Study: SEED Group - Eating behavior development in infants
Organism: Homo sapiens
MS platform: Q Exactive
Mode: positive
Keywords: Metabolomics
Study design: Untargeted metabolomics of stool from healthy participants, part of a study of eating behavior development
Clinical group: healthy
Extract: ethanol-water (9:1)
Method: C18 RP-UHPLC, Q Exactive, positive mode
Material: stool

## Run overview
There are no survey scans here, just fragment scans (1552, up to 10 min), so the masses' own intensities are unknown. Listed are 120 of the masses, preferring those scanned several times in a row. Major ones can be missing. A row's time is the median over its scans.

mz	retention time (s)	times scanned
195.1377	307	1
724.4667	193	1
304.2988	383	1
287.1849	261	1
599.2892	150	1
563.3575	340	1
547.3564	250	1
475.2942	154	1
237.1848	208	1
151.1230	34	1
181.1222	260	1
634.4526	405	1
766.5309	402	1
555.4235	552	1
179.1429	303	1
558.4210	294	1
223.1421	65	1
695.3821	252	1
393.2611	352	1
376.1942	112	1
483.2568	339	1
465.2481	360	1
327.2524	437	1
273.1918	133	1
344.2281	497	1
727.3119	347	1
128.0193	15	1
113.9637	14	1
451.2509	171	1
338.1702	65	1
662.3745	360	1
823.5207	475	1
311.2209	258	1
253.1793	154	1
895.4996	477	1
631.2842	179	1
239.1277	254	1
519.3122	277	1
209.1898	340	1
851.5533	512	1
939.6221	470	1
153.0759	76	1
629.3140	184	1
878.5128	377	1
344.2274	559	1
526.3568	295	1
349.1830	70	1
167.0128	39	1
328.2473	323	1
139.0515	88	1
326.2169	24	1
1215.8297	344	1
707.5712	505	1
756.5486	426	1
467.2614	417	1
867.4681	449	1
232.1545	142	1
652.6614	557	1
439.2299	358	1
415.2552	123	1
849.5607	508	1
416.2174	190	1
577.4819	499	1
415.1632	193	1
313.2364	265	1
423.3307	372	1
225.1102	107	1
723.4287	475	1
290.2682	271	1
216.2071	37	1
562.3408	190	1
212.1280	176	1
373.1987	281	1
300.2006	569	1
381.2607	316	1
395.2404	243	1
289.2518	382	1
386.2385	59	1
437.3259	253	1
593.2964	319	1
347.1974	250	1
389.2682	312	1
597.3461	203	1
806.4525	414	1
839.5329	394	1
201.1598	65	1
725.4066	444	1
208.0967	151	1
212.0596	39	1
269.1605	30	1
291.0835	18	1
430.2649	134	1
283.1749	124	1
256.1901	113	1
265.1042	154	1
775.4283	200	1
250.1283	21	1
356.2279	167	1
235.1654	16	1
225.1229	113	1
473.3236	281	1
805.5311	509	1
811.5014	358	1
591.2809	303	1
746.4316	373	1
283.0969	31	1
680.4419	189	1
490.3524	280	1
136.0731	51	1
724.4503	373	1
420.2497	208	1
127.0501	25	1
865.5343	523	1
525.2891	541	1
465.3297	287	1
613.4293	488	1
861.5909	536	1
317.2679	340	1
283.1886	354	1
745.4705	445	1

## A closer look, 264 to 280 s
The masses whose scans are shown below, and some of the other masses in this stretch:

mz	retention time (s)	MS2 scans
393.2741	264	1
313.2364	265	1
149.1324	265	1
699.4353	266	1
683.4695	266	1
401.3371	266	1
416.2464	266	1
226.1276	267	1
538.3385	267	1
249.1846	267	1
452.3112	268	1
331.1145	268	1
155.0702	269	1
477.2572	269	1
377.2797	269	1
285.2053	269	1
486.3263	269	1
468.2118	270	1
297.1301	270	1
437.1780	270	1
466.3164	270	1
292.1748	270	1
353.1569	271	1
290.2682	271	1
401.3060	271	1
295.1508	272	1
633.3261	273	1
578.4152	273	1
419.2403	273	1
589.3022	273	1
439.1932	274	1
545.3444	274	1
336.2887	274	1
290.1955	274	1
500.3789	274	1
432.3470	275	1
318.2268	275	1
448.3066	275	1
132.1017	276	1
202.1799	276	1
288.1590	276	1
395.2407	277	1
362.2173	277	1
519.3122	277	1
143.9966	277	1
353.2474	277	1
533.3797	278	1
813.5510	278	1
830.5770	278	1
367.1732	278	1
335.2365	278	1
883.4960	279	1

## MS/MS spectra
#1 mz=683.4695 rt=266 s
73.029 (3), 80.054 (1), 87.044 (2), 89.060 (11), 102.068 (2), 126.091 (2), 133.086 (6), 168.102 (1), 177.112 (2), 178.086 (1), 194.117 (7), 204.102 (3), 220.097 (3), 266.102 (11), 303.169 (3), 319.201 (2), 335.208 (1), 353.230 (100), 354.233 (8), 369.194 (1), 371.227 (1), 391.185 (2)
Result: Best ion formula, uncertain: C36H68NaO10+. Confidence 0.54.
Peak formulas, by exact mass:
353.230: C18H34NaO5+

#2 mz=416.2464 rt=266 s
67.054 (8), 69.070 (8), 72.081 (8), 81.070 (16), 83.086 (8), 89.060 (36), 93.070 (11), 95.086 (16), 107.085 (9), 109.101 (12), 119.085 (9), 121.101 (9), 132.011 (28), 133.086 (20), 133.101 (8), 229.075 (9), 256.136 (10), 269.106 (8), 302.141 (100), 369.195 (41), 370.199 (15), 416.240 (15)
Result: Best ion formula, uncertain: C21H38NO5S+. This scan alone may not settle the call. Confidence 0.70.
Peak formulas, by exact mass:
67.054: C5H7+
69.070: C5H9+
72.081: C4H10N+
81.070: C6H9+
83.086: C6H11+
93.070: C7H9+
95.086: C7H11+
107.085: C8H11+
109.101: C8H13+
119.085: C9H11+
132.011: C4H6NO2S+
256.136: C13H22NO2S+
302.141: C14H24NO4S+
369.195: C19H31NO4S+•

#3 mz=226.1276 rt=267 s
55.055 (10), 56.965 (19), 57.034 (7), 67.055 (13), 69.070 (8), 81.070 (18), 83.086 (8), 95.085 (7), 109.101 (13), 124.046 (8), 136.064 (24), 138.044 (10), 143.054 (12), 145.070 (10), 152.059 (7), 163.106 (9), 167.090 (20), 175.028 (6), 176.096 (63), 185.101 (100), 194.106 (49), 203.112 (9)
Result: Fragments with one fitting formula: 109.101 C8H13+, 95.085 C7H11+, 83.086 C6H11+, 81.070 C6H9+, 69.070 C5H9+, 67.055 C5H7+, 57.034 C3H5O+, 55.055 C4H7+.

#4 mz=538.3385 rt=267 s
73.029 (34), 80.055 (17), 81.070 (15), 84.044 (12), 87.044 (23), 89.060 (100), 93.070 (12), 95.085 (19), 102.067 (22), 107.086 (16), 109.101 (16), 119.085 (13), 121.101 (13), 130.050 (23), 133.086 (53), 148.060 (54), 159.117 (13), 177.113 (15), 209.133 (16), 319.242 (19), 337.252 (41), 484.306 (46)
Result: [M+H]+ of C29H47NO8; probably Glu-CA, CC(CCC(=O)NC(CCC(=O)O)C(=O)O)C1CCC2C3C(O)CC4CC(O)CCC4(C)C3CC(O)C12C or a near isomer. Confidence 0.87. Likely class: Steroids and steroid derivatives.
Possible structures for C29H47NO8 [M+H]+ (probability):
Glu-CA, CC(CCC(=O)NC(CCC(=O)O)C(=O)O)C1CCC2C3C(O)CC4CC(O)CCC4(C)C3CC(O)C12C (21%)
none of these (79%)
Peak formulas, by exact mass:
73.029: C3H5O2+
81.070: C6H9+
84.044: C4H6NO+
87.044: C4H7O2+
93.070: C7H9+
95.085: C7H11+
107.086: C8H11+
109.101: C8H13+
119.085: C9H11+
130.050: C5H8NO3+
148.060: C5H10NO4+
159.117: C12H15+
209.133: C16H17+
484.306: C29H42NO5+

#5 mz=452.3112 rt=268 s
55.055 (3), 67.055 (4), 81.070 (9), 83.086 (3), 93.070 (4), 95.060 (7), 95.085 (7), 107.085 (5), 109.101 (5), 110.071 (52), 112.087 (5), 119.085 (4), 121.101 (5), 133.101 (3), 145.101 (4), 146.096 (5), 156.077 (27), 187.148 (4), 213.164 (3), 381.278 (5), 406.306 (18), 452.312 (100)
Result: C24H42N3O5+; most likely C24H41N3O5 as [M+H]+. No structure assigned. Confidence 0.79.
Possible structures for C24H41N3O5 [M+H]+ (probability):
O=C(O)CCCCCCCCCCCCCCCCC(=O)NC(Cc1cnc[nH]1)C(=O)O (in silico) (11%)
none of these (89%)
Peak formulas, by exact mass:
55.055: C4H7+
67.055: C5H7+
81.070: C6H9+
83.086: C6H11+
93.070: C7H9+
95.060: C5H7N2+
95.085: C7H11+
107.085: C8H11+
109.101: C8H13+
110.071: C5H8N3+
112.087: C5H10N3+
119.085: C9H11+
145.101: C11H13+
146.096: C10H12N+
156.077: C6H10N3O2+
187.148: C14H19+
213.164: C16H21+
406.306: C23H40N3O3+
452.312: C24H42N3O5+ precursor

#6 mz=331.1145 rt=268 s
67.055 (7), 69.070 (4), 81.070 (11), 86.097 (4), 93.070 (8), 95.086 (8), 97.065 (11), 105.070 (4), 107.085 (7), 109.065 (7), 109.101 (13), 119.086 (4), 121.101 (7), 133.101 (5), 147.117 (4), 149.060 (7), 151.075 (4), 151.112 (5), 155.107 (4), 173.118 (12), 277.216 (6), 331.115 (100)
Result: Fragments with one fitting formula: 173.118 C9H17O3+, 155.107 C9H15O2+, 147.117 C11H15+, 119.086 C9H11+, 109.101 C8H13+, 107.085 C8H11+, 105.070 C8H9+, 95.086 C7H11+, 93.070 C7H9+, 86.097 C5H12N+, 81.070 C6H9+, 69.070 C5H9+, 67.055 C5H7+. Possible markers: 86.097 (leucine or isoleucine immonium). Formula candidates: C13H19N2O8+ 0.08.

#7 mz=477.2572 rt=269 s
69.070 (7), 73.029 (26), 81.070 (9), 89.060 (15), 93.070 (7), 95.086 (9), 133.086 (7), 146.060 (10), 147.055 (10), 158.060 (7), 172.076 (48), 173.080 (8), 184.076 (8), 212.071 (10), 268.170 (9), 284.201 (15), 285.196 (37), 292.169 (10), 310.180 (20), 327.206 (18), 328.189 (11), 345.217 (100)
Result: C25H37N2O7+; most likely C25H36N2O7 as [M+H]+. No structure assigned. Confidence 0.83.
Peak formulas, by exact mass:
69.070: C5H9+
73.029: C3H5O2+
81.070: C6H9+
93.070: C7H9+
95.086: C7H11+
146.060: C9H8NO+
147.055: C8H7N2O+
158.060: C10H8NO+
172.076: C11H10NO+
184.076: C12H10NO+
212.071: C13H10NO2+
268.170: C18H22NO+
284.201: C19H26NO+
285.196: C18H25N2O+
310.180: C20H24NO2+
327.206: C20H27N2O2+
328.189: C17H28O6+•
345.217: C20H29N2O3+

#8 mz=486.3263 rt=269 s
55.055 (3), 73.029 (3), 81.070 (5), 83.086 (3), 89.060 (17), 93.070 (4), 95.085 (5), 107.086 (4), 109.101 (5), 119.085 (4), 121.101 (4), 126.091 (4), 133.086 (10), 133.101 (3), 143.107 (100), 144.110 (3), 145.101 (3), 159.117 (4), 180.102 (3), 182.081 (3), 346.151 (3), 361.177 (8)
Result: Tentatively CCCCCC(=O)OCCOCCOCCOCCOCCOCCOCCOCCO (C22H44O10, [M+NH4]+). Confidence 0.50.
Possible structures for C22H44O10 [M+NH4]+ (probability):
CCCCCC(=O)OCCOCCOCCOCCOCCOCCOCCOCCO (50%)
none of these (50%)
Peak formulas, by exact mass:
81.070: C6H9+
89.060: C4H9O2+
95.085: C7H11+
107.086: C8H11+
109.101: C8H13+
143.107: C8H15O2+

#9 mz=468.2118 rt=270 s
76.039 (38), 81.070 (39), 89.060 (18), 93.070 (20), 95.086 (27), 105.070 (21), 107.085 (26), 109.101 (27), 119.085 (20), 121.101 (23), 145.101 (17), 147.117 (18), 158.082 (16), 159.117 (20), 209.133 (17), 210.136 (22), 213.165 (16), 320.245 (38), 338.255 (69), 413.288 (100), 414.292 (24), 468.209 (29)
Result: C25H30N3O6+; most likely C25H29N3O6 as [M+H]+. No structure assigned. This scan alone may not settle the call. Confidence 0.88.
Peak formulas, by exact mass:
76.039: C2H6NO2+
81.070: C6H9+
93.070: C7H9+
95.086: C7H11+
105.070: C8H9+
107.085: C8H11+
109.101: C8H13+
119.085: C9H11+
145.101: C11H13+
147.117: C11H15+
158.082: C7H12NO3+
159.117: C12H15+
209.133: C16H17+
210.136: C11H18N2O2+•
213.165: C16H21+
468.209: C25H30N3O6+ precursor

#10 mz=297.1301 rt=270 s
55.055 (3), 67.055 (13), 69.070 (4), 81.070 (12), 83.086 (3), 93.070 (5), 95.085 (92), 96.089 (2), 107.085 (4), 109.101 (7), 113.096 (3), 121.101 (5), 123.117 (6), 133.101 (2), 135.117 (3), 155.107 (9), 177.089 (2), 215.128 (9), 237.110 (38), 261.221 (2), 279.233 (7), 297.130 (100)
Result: C13H22NaO6+; most likely C13H22O6 as [M+Na]+. No structure assigned. Confidence 0.84.
Possible structures for C13H22O6 [M+Na]+ (probability):
(3,5-diacetyloxy-2,4-dimethylpentyl) acetate, CC(=O)OCC(C)C(OC(C)=O)C(C)COC(C)=O (5%)
2,2-bis(acetyloxymethyl)pentyl acetate, CCCC(COC(C)=O)(COC(C)=O)COC(C)=O (5%)
4,7-diacetyloxyheptyl acetate, CC(=O)OCCCC(CCCOC(C)=O)OC(C)=O (4%)
none of these (86%)
Peak formulas, by exact mass:
67.055: C5H7+
69.070: C5H9+
81.070: C6H9+
93.070: C7H9+
95.085: C7H11+
109.101: C8H13+
123.117: C9H15+
155.107: C9H15O2+
215.128: C11H19O4+
237.110: C11H18NaO4+
297.130: C13H22NaO6+ precursor

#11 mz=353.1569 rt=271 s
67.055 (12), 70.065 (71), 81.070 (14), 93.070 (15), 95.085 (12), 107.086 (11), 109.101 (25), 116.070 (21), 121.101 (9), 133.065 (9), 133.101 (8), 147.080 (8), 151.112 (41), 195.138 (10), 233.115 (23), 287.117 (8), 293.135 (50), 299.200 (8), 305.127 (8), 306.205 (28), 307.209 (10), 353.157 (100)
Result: Losses from the precursor: C2H4O2 to 293.135. Fragments with one fitting formula: 116.070 C5H10NO2+, 109.101 C8H13+, 107.086 C8H11+, 95.085 C7H11+, 93.070 C7H9+, 81.070 C6H9+, 70.065 C4H8N+, 67.055 C5H7+. Possible markers: 70.065 (proline immonium).

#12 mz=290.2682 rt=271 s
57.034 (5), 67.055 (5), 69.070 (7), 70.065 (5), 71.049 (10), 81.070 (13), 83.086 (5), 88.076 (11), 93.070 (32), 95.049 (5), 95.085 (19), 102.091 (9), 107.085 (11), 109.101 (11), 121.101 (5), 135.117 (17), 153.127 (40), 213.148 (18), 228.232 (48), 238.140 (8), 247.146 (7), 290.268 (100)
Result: Tentatively 2-[decyl-[2-(2-hydroxyethoxy)ethyl]amino]ethanol, CCCCCCCCCCN(CCO)CCOCCO or a related isomer (C16H35NO3, [M+H]+). Confidence 0.66.
Peak formulas, by exact mass:
57.034: C3H5O+
67.055: C5H7+
69.070: C5H9+
70.065: C4H8N+
71.049: C4H7O+
81.070: C6H9+
83.086: C6H11+
88.076: C4H10NO+
93.070: C7H9+
95.049: C6H7O+
95.085: C7H11+
102.091: C5H12NO+
107.085: C8H11+
109.101: C8H13+
135.117: C10H15+
153.127: C10H17O+
228.232: C14H30NO+
290.268: C16H36NO3+ precursor

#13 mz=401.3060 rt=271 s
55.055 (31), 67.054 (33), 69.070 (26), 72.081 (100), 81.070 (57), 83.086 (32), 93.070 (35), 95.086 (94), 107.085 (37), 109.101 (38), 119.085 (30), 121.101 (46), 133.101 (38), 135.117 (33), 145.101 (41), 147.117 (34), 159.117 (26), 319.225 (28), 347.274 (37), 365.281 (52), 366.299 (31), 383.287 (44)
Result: Losses from the precursor: 3 H2O to 347.274. Fragments with one fitting formula: 159.117 C12H15+, 147.117 C11H15+, 145.101 C11H13+, 135.117 C10H15+, 119.085 C9H11+, 109.101 C8H13+, 107.085 C8H11+, 95.086 C7H11+, 93.070 C7H9+, 83.086 C6H11+, 81.070 C6H9+, 72.081 C4H10N+, 69.070 C5H9+, 67.054 C5H7+, 55.055 C4H7+.

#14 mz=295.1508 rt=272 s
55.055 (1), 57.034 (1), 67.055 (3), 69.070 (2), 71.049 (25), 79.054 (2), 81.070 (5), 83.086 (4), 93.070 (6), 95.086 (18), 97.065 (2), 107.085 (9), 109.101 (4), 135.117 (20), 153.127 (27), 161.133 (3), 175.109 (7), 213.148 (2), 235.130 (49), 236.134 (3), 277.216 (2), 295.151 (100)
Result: C14H24NaO5+; most likely C14H24O5 as [M+Na]+. No structure assigned. This scan alone may not settle the call. Confidence 0.74.
Peak formulas, by exact mass:
67.055: C5H7+
69.070: C5H9+
71.049: C4H7O+
81.070: C6H9+
83.086: C6H11+
93.070: C7H9+
95.086: C7H11+
107.085: C8H11+
109.101: C8H13+
135.117: C10H15+
153.127: C10H17O+
161.133: C12H17+
175.109: C10H16NaO+
213.148: C12H21O3+
235.130: C12H20NaO3+
295.151: C14H24NaO5+ precursor

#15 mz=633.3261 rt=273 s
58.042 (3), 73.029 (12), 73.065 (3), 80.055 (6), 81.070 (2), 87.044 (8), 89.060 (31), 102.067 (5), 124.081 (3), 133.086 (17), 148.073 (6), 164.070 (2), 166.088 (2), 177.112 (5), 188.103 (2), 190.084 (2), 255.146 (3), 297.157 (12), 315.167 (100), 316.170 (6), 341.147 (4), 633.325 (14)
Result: C33H46N4NaO7+; most likely C33H46N4O7 as [M+Na]+. No structure assigned. This ion alone may not settle the call. Confidence 0.76.
Peak formulas, by exact mass:
73.029: C3H5O2+
87.044: C4H7O2+
148.073: C7H11NNaO+
633.325: C33H46N4NaO7+ precursor

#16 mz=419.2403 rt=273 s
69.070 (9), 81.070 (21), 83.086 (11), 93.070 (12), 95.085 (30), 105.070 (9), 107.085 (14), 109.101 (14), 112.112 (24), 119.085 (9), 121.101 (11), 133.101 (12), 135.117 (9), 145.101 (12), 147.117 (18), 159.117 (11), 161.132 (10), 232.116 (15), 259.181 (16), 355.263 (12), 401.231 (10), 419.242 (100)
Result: Losses from the precursor: H2O to 401.231. Fragments with one fitting formula: 161.132 C12H17+, 159.117 C12H15+, 147.117 C11H15+, 145.101 C11H13+, 135.117 C10H15+, 119.085 C9H11+, 112.112 C7H14N+, 109.101 C8H13+, 107.085 C8H11+, 105.070 C8H9+, 95.085 C7H11+, 93.070 C7H9+, 83.086 C6H11+, 81.070 C6H9+, 69.070 C5H9+. Formula candidates: C19H35N2O8+ 0.10.

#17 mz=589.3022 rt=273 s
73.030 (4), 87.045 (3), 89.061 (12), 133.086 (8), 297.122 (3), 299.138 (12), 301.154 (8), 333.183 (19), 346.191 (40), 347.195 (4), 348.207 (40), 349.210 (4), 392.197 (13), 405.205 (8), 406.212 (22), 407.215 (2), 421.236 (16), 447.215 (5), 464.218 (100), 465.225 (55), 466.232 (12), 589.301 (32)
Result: C33H41N4O6+; most likely C33H40N4O6 as [M+H]+. No structure assigned. Confidence 0.75. Likely class: Tetrapyrroles and derivatives.
Possible structures for C33H40N4O6 [M+H]+ (probability):
CC=C1C(=CC2=NC(=Cc3[nH]c(CC4NC(=O)C(CC)=C4C)c(C)c3CCC(=O)O)C(CCC(=O)O)=C2C)NC(=O)C1C (in silico) (10%)
none of these (90%)
Peak formulas, by exact mass:
299.138: C17H19N2O3+
301.154: C17H21N2O3+
346.191: C22H24N3O+
348.207: C22H26N3O+
392.197: C23H26N3O3+
406.212: C24H28N3O3+
447.215: C28H31O5+
464.218: C26H30N3O5+
465.225: C28H33O6+
466.232: C26H32N3O5+
589.301: C33H41N4O6+ precursor

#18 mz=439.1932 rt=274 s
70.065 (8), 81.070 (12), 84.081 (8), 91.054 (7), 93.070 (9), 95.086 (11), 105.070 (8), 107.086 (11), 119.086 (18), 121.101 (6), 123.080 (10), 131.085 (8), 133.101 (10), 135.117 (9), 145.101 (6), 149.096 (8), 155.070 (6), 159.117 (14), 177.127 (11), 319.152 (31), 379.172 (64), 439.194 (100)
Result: Losses from the precursor: C2H4O2 to 379.172. Fragments with one fitting formula: 159.117 C12H15+, 149.096 C10H13O+, 145.101 C11H13+, 135.117 C10H15+, 131.085 C10H11+, 119.086 C9H11+, 107.086 C8H11+, 105.070 C8H9+, 95.086 C7H11+, 93.070 C7H9+, 91.054 C7H7+, 84.081 C5H10N+, 81.070 C6H9+, 70.065 C4H8N+. Formula candidates: C17H31N2O11+ 0.13.

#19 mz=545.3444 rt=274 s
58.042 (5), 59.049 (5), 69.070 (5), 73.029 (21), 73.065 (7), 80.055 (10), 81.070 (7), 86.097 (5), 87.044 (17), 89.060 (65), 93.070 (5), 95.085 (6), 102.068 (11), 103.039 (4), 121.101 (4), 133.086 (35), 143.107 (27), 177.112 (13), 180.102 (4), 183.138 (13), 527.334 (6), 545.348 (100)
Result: Best ion formula, uncertain: C32H49O7+. This ion alone may not settle the call. Confidence 0.56.
Peak formulas, by exact mass:
59.049: C3H7O+
69.070: C5H9+
73.029: C3H5O2+
73.065: C4H9O+
81.070: C6H9+
87.044: C4H7O2+
93.070: C7H9+
95.085: C7H11+
103.039: C4H7O3+
143.107: C8H15O2+
183.138: C11H19O2+
527.334: C32H47O6+
545.348: C32H49O7+ precursor

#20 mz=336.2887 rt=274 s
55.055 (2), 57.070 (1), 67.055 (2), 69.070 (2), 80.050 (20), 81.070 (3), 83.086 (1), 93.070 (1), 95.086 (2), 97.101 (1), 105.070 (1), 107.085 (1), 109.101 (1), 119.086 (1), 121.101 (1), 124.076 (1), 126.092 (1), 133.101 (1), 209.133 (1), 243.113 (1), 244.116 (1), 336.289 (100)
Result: C21H38NO2+; most likely C21H38NO2 as [M]+. No structure assigned. Confidence 0.88.
Possible structures for C21H38NO2 [M]+ (probability):
OCC(O)CCCCCCCCCCCCCC[n+]1ccccc1 (in silico) (18%)
none of these (82%)
Peak formulas, by exact mass:
55.055: C4H7+
67.055: C5H7+
69.070: C5H9+
80.050: C5H6N+
81.070: C6H9+
83.086: C6H11+
93.070: C7H9+
95.086: C7H11+
107.085: C8H11+
109.101: C8H13+
336.289: C21H38NO2+ precursor

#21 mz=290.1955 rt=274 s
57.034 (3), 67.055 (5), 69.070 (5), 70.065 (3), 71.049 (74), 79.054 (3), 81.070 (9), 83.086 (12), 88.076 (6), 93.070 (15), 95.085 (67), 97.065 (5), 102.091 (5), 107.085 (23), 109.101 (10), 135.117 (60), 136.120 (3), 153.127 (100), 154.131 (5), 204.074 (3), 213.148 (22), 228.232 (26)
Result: Elutes with scan 14, and the two masses fit one molecule, C14H24O5, as [M+Na]+ there and [M+NH4]+ here. The ion is then C14H28NO5+.
Peak formulas, by exact mass:
67.055: C5H7+
69.070: C5H9+
71.049: C4H7O+
81.070: C6H9+
83.086: C6H11+
93.070: C7H9+
95.085: C7H11+
97.065: C6H9O+
107.085: C8H11+
109.101: C8H13+
135.117: C10H15+
153.127: C10H17O+
213.148: C12H21O3+

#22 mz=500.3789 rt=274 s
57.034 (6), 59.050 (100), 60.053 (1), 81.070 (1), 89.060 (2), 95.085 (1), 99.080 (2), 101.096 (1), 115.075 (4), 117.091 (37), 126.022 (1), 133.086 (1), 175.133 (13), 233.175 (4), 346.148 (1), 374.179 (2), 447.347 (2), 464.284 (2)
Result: [M+NH4]+ of C24H50O9, probably PPG (8), CC(O)COC(C)COC(C)COC(C)COC(C)COC(C)COC(C)COC(C)CO. Confidence 0.72. Likely class: Organooxygen compounds.
Possible structures for C24H50O9 [M+NH4]+ (probability):
PPG (8), CC(O)COC(C)COC(C)COC(C)COC(C)COC(C)COC(C)COC(C)CO (72%)
CC(O)COC(C)COC(C)COC(C)COCC(C)OCC(C)OCC(C)OCC(C)O (6%)
none of these (22%)
Peak formulas, by exact mass:
57.034: C3H5O+
59.050: C3H7O+
117.091: C6H13O2+
175.133: C9H19O3+
233.175: C12H25O4+

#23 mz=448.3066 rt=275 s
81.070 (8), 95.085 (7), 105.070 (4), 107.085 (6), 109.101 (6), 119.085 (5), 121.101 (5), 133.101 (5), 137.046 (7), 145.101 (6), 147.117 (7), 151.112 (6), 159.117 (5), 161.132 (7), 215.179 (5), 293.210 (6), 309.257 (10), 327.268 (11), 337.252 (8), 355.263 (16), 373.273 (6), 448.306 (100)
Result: C26H42NO5+; most likely C26H41NO5 as [M+H]+. No structure assigned. Confidence 0.86. Likely class: Steroids and steroid derivatives.
Possible structures for C26H41NO5 [M+H]+ (probability):
CC(CCC(=O)NCC(=O)O)C1CCC2C3CCC4CC(O)CCC4(C)C3CC(=O)C12C (in silico) (12%)
none of these (88%)
Peak formulas, by exact mass:
81.070: C6H9+
95.085: C7H11+
105.070: C8H9+
107.085: C8H11+
109.101: C8H13+
119.085: C9H11+
145.101: C11H13+
147.117: C11H15+
151.112: C10H15O+
159.117: C12H15+
161.132: C12H17+
215.179: C16H23+
293.210: C18H29O3+
309.257: C23H33+
327.268: C23H35O+
337.252: C24H33O+
355.263: C24H35O2+
373.273: C24H37O3+
448.306: C26H42NO5+ precursor

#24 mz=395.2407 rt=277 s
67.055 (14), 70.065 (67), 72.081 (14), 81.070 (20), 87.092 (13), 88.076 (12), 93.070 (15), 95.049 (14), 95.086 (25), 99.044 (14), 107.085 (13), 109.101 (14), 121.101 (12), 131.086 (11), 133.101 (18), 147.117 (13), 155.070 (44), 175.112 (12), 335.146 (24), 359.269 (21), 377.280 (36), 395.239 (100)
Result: Fragments with one fitting formula: 147.117 C11H15+, 131.086 C10H11+, 109.101 C8H13+, 107.085 C8H11+, 95.086 C7H11+, 93.070 C7H9+, 88.076 C4H10NO+, 87.092 C4H11N2+, 81.070 C6H9+, 72.081 C4H10N+, 70.065 C4H8N+, 67.055 C5H7+. Possible markers: 70.065 (proline immonium).

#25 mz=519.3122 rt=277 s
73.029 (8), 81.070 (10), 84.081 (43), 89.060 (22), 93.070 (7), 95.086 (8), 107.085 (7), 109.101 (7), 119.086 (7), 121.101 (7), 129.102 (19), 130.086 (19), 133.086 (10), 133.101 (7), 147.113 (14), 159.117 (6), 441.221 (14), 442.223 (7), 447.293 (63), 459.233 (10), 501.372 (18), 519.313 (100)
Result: Fragments with one fitting formula: 159.117 C12H15+, 147.113 C6H15N2O2+, 119.086 C9H11+, 109.101 C8H13+, 107.085 C8H11+, 95.086 C7H11+, 93.070 C7H9+, 89.060 C4H9O2+, 84.081 C5H10N+, 81.070 C6H9+, 73.029 C3H5O2+. Possible markers: 89.060 (polyethylene glycol unit), 84.081 (lysine or pipecolate immonium).

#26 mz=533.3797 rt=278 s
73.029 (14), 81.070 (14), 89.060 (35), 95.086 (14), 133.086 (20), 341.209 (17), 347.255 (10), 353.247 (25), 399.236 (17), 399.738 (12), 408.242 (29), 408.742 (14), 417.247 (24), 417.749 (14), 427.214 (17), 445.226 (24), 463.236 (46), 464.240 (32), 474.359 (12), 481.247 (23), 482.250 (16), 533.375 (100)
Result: Fragments with one fitting formula: 95.086 C7H11+, 89.060 C4H9O2+, 81.070 C6H9+, 73.029 C3H5O2+. Possible markers: 89.060 (polyethylene glycol unit).

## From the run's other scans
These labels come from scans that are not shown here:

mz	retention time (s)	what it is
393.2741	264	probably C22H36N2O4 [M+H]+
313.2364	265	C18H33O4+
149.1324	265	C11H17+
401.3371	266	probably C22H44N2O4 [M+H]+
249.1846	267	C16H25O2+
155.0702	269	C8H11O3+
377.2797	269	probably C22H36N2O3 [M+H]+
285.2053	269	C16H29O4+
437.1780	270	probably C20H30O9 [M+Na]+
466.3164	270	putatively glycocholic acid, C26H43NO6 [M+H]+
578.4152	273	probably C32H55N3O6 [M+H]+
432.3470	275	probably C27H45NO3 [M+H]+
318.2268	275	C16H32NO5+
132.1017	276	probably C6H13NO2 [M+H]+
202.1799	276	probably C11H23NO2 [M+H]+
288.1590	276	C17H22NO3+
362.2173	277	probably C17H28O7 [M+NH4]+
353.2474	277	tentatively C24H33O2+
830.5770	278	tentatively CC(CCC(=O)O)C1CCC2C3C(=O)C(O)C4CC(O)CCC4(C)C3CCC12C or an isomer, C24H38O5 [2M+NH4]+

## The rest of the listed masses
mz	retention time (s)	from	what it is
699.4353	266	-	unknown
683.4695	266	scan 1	tentatively C36H68NaO10+
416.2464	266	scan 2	tentatively C21H38NO5S+
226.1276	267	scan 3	unknown
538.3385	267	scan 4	likely Glu-CA or an isomer, C29H47NO8 [M+H]+
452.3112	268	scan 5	probably C24H41N3O5 [M+H]+
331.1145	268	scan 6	unknown
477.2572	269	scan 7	probably C25H36N2O7 [M+H]+
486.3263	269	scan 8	tentatively CCCCCC(=O)OCCOCCOCCOCCOCCOCCOCCOCCO, C22H44O10 [M+NH4]+, usually a lab contaminant
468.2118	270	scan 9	probably C25H29N3O6 [M+H]+
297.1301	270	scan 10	probably C13H22O6 [M+Na]+
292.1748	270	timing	probably [M+NH4]+ of the molecule that gives 297.1301 (C13H22O6)
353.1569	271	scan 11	unknown
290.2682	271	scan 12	tentatively 2-[decyl-[2-(2-hydroxyethoxy)ethyl]amino]ethanol or an isomer, C16H35NO3 [M+H]+, usually a lab contaminant
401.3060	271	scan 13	unknown
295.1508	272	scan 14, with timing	probably [M+Na]+ of the molecule that gives 290.1955 (C14H24O5)
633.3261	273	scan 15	probably C33H46N4O7 [M+Na]+
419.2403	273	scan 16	unknown
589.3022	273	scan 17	probably C33H40N4O6 [M+H]+
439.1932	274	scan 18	unknown
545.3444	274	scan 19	tentatively C32H49O7+
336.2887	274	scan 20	probably C21H38NO2 [M]+
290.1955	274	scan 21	probably C14H24O5 [M+NH4]+
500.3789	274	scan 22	likely PPG (8), C24H50O9 [M+NH4]+, usually a lab contaminant
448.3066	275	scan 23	probably C26H41NO5 [M+H]+
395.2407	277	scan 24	unknown
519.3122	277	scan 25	unknown
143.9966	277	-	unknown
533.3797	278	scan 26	unknown
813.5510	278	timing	probably [2M+H]+ of the molecule that gives 830.5770 (C24H38O5)
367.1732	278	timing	probably [M+Na]+ of the molecule that gives 362.2173 (C17H28O7)
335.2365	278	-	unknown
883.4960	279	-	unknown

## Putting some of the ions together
- At 270 s, 2 masses probably come from one molecule, C13H22O6: 297.1301 [M+Na]+ and 292.1748 [M+NH4]+.
- At 274 s, 2 masses probably come from one molecule, C14H24O5: 290.1955 [M+NH4]+ and 295.1508 [M+Na]+.
- At 277 s, 2 masses probably come from one molecule, C17H28O7: 362.2173 [M+NH4]+ and 367.1732 [M+Na]+.
- At 278 s, 2 masses probably come from one molecule, tentatively CC(CCC(=O)O)C1CCC2C3C(=O)C(O)C4CC(O)CCC4(C)C3CCC12C or an isomer (C24H38O5): 830.5770 [2M+NH4]+ and 813.5510 [2M+H]+.